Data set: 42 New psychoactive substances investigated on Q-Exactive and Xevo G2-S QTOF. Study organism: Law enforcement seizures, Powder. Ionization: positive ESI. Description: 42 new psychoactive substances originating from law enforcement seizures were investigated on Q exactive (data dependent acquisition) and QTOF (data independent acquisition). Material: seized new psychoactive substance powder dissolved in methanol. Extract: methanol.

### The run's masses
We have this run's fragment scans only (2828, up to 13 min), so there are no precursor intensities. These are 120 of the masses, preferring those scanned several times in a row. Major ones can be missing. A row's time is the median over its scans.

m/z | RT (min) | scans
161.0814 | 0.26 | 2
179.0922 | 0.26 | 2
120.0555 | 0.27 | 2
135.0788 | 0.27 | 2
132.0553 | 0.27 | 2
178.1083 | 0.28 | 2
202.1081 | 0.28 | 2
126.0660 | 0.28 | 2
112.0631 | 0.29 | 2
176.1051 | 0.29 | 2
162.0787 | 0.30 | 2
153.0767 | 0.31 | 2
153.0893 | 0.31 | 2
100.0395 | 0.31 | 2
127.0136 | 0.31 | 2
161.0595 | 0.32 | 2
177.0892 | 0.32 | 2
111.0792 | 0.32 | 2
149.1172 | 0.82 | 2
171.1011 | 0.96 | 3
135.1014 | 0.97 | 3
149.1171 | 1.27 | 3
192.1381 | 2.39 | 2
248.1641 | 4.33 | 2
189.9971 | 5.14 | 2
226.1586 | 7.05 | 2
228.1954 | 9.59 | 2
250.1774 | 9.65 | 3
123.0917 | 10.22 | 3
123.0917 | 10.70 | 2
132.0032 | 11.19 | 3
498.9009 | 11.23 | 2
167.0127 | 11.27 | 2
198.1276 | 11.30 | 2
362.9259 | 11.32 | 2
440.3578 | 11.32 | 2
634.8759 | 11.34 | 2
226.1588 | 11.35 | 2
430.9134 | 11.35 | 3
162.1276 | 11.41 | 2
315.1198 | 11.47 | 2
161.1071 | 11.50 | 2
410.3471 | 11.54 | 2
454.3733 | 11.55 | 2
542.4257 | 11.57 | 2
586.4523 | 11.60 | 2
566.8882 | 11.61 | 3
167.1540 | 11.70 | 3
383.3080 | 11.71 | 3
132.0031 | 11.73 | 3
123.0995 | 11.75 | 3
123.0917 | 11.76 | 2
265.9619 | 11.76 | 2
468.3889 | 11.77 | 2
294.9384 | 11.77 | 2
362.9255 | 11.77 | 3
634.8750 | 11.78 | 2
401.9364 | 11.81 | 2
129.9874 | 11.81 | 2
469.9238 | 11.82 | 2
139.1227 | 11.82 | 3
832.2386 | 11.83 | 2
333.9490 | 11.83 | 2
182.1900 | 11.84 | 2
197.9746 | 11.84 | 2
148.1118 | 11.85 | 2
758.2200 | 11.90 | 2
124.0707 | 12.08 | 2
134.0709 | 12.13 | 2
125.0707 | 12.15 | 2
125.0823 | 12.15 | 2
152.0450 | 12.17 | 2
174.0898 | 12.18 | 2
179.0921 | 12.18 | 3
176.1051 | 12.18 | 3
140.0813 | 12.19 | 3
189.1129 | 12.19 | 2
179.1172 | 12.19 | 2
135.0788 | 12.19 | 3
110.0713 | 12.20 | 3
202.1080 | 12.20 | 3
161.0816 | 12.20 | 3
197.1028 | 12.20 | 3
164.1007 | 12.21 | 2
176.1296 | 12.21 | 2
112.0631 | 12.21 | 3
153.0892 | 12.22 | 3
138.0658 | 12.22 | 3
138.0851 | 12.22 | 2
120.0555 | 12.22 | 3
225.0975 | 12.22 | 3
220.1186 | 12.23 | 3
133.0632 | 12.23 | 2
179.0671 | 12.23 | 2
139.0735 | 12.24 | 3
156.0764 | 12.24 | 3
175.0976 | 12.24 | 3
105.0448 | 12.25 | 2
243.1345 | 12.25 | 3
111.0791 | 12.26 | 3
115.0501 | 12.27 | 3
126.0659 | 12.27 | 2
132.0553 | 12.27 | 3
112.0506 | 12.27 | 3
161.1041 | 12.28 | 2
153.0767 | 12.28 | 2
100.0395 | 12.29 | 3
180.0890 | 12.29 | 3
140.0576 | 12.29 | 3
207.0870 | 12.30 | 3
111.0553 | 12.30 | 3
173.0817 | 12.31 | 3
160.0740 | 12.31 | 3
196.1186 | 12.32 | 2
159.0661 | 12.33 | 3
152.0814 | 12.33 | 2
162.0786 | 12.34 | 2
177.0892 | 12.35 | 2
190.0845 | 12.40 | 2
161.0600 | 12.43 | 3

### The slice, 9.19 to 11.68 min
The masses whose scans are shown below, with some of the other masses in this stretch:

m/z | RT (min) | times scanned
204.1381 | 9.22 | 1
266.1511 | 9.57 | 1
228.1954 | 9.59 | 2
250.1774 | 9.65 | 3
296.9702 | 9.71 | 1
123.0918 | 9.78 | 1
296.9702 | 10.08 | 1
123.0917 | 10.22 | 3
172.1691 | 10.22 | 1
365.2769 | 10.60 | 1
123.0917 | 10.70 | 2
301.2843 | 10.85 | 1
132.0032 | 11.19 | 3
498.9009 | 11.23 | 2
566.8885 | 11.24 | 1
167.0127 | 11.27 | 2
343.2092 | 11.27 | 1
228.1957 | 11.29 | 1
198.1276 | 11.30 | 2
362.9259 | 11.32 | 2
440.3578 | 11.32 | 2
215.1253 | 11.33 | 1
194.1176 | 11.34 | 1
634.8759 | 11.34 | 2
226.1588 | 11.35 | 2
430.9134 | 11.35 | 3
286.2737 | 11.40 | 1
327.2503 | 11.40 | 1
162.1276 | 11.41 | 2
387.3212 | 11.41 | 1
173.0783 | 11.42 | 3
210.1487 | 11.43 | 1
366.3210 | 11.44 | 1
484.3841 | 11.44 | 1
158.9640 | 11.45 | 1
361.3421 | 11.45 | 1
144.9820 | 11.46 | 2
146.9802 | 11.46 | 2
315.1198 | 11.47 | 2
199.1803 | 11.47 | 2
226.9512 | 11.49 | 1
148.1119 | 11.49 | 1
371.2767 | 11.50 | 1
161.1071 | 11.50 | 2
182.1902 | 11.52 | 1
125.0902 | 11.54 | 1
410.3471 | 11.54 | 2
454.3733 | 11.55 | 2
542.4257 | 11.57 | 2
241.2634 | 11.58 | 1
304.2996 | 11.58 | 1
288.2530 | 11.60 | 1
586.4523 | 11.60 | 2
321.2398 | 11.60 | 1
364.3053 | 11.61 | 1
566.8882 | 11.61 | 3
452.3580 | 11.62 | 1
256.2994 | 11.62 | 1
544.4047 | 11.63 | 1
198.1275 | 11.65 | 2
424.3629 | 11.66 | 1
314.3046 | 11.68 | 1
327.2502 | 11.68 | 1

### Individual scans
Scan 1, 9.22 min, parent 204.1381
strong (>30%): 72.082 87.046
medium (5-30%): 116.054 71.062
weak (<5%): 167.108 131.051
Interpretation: Small ions: 72.082 C4H10N+.

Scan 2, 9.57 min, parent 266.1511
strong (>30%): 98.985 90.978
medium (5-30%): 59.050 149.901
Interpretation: The ion is C13H25KNO2+. Another ion of the same compound would help confirm this. (p = 0.95)

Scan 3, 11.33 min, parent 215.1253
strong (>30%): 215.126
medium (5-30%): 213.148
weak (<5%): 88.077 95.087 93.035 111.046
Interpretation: No confident match or formula.

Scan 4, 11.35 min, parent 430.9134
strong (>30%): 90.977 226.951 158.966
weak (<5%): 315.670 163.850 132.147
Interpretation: Likely salt cluster ion. (p = 0.80)

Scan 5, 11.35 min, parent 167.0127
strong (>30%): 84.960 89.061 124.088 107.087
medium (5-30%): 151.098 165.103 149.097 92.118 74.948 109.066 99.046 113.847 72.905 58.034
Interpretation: Probably not a sample metabolite as such: calcium adduct ion, CaC5H7N2O2+. A better scan would help confirm this. (p = 0.87)

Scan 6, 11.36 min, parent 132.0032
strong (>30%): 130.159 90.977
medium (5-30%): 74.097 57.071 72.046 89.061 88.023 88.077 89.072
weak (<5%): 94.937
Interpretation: Unassigned.

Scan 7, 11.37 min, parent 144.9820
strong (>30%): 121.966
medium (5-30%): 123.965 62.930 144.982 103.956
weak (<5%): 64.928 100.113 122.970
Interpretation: Likely inorganic or metal-containing ion. (p = 0.80)

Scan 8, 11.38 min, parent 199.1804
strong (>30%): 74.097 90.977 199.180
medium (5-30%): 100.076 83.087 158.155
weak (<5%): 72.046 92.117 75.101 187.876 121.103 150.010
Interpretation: Tentative composition C11H23N2O+. (p = 0.61).
Chance of each structure for C11H22N2O [M+H]+: 3-cyclohexyl-1,1-diethylurea, CCN(CC)C(=O)NC1CCCCC1: 0.49 | other: 0.51

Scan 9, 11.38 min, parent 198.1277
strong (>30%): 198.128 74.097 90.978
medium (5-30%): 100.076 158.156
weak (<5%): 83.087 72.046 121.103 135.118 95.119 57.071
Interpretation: Small ions: 83.087 C6H11+, 74.097 C4H12N+.

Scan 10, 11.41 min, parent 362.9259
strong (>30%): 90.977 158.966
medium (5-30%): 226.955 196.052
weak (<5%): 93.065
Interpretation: Likely salt cluster ion. (p = 0.80)

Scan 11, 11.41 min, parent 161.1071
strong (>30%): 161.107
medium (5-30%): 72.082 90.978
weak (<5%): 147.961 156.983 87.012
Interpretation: Tentative composition C10H13N2+. A better scan would help confirm this. (p = 0.89)

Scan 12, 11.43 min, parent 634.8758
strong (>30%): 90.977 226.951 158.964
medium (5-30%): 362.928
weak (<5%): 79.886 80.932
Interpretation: Likely salt cluster ion. (p = 0.80)

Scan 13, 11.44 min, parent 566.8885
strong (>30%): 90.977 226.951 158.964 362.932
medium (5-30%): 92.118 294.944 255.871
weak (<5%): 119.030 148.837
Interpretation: Likely salt cluster ion. (p = 0.80)

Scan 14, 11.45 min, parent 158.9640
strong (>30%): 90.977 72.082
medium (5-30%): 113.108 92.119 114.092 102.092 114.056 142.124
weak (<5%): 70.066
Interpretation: Unknown.

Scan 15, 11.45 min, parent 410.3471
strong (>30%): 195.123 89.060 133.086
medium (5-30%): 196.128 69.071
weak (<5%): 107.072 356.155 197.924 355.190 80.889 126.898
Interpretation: C21H48NO6+; most likely C21H44O6 as [M+NH4]+. No structure assigned. (p = 0.83)

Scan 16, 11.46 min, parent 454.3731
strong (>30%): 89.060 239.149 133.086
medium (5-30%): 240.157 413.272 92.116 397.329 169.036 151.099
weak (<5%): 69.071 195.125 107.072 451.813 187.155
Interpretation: Tentatively CCCCCCCCCCCOCCOCCOCCOCCOCCOCCO or a related isomer (C23H48O7, [M+NH4]+). (p = 0.52)

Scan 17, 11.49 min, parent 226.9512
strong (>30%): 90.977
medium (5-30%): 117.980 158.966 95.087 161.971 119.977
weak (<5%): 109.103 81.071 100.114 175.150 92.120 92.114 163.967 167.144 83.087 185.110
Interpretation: Likely salt cluster ion. A better scan would help confirm this. (p = 0.91)

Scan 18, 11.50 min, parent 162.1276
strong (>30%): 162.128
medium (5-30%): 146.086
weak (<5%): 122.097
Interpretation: Tentative composition C11H16N+. A better scan would help confirm this.

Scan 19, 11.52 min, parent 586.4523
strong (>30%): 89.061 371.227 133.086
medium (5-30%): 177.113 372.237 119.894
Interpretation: Assigned ions: 371.227 C16H35O9+, 89.061 C4H9O2+. C29H64NO10+; most likely C29H60O10 as [M+NH4]+. No structure assigned. (p = 0.81)

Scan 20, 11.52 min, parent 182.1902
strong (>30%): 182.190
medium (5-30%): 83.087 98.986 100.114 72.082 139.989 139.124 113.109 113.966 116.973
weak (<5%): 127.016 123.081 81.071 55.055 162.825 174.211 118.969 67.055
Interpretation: The ion is C12H24N+.

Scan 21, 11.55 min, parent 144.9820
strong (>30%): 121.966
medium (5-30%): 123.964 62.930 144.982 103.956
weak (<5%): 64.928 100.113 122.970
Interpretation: Likely inorganic or metal-containing ion. (p = 0.80)

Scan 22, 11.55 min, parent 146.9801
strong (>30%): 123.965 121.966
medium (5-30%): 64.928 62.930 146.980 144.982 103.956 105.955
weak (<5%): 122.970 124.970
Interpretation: Likely inorganic or metal-containing ion. (p = 0.80)

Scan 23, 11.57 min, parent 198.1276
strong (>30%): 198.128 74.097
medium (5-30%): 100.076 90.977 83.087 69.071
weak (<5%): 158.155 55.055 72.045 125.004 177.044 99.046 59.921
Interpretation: Small ions: 83.087 C6H11+, 74.097 C4H12N+, 69.071 C5H9+, 55.055 C4H7+.

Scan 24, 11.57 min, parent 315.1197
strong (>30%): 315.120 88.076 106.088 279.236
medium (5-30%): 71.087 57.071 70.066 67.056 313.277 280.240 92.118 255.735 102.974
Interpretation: Small ions: 106.088 C4H12NO2+, 88.076 C4H10NO+, 71.087 C5H11+, 70.066 C4H8N+, 57.071 C4H9+.

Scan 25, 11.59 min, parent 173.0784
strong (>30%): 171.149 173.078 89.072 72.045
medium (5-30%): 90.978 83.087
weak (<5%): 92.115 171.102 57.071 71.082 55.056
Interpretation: Tentative composition C6H14NaO4+. Another ion of the same compound would help confirm this. Much of the strong signal is not assigned to this ion.

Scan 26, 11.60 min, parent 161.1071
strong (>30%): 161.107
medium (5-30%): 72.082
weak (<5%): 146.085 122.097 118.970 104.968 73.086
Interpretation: Tentative composition C10H13N2+. (p = 0.87)

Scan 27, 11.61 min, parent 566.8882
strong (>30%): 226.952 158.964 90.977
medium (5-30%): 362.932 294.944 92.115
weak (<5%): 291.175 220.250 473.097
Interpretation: Likely salt cluster ion. (p = 0.80)

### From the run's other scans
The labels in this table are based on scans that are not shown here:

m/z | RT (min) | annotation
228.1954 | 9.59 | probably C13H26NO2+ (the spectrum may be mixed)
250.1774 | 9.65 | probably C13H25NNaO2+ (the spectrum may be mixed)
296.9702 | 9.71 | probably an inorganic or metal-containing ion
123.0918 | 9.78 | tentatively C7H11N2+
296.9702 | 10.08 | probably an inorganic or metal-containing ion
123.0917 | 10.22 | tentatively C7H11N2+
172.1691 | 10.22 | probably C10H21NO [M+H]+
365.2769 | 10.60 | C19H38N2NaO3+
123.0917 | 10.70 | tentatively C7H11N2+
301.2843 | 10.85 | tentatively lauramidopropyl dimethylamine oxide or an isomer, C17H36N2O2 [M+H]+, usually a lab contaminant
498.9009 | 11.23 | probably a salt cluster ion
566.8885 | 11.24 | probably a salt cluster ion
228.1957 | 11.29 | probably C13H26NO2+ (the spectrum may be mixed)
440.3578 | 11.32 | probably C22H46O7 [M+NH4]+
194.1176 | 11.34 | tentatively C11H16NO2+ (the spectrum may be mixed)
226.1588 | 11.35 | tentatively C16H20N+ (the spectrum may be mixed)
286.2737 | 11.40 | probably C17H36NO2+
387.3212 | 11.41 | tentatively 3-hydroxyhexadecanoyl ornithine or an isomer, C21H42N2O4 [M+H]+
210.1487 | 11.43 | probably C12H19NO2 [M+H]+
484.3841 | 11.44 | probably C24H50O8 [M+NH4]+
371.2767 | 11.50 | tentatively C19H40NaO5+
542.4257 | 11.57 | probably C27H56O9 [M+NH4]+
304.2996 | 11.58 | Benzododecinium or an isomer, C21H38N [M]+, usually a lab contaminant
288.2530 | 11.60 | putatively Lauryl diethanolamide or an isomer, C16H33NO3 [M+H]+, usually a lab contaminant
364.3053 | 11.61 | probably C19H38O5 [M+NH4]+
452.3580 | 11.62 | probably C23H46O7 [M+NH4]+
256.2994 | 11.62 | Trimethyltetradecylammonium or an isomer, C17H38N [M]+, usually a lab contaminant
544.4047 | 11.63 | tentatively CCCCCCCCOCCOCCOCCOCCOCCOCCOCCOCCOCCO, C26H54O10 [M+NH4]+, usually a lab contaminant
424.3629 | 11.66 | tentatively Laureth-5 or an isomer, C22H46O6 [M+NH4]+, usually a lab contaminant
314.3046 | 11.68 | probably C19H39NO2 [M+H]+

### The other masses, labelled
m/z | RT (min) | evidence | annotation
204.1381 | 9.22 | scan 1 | unknown
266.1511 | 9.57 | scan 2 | probably C13H25KNO2+
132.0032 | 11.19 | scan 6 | unknown
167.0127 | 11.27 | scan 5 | probably a calcium adduct ion
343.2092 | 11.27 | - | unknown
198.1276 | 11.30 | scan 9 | unknown
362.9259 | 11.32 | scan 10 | probably a salt cluster ion
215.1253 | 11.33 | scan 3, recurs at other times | unknown (perhaps background, or a peak's tail)
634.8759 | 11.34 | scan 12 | probably a salt cluster ion
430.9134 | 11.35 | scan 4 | probably a salt cluster ion
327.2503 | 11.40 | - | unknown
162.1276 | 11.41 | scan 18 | tentatively C11H16N+
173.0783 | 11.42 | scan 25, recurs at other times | tentatively C6H14NaO4+ (the spectrum may be mixed) (perhaps background, or a peak's tail)
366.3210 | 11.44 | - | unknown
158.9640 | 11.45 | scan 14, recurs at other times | unknown (perhaps background, or a peak's tail)
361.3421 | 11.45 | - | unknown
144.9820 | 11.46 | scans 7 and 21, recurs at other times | probably an inorganic or metal-containing ion (perhaps background, or a peak's tail)
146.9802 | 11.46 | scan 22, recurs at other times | probably an inorganic or metal-containing ion (perhaps background, or a peak's tail)
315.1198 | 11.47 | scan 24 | unknown
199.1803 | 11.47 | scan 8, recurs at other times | tentatively C11H23N2O+ (perhaps background, or a peak's tail)
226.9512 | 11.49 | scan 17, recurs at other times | probably a salt cluster ion (perhaps background, or a peak's tail)
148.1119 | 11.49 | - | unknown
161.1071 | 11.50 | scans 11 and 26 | tentatively C10H13N2+
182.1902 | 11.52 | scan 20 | probably C12H24N+
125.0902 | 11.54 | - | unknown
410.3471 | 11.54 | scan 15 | probably C21H44O6 [M+NH4]+
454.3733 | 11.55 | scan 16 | tentatively CCCCCCCCCCCOCCOCCOCCOCCOCCOCCO or an isomer, C23H48O7 [M+NH4]+, usually a lab contaminant
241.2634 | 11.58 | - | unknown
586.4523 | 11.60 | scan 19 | probably C29H60O10 [M+NH4]+
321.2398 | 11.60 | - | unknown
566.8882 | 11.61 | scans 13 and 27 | probably a salt cluster ion
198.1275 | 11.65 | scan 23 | unknown
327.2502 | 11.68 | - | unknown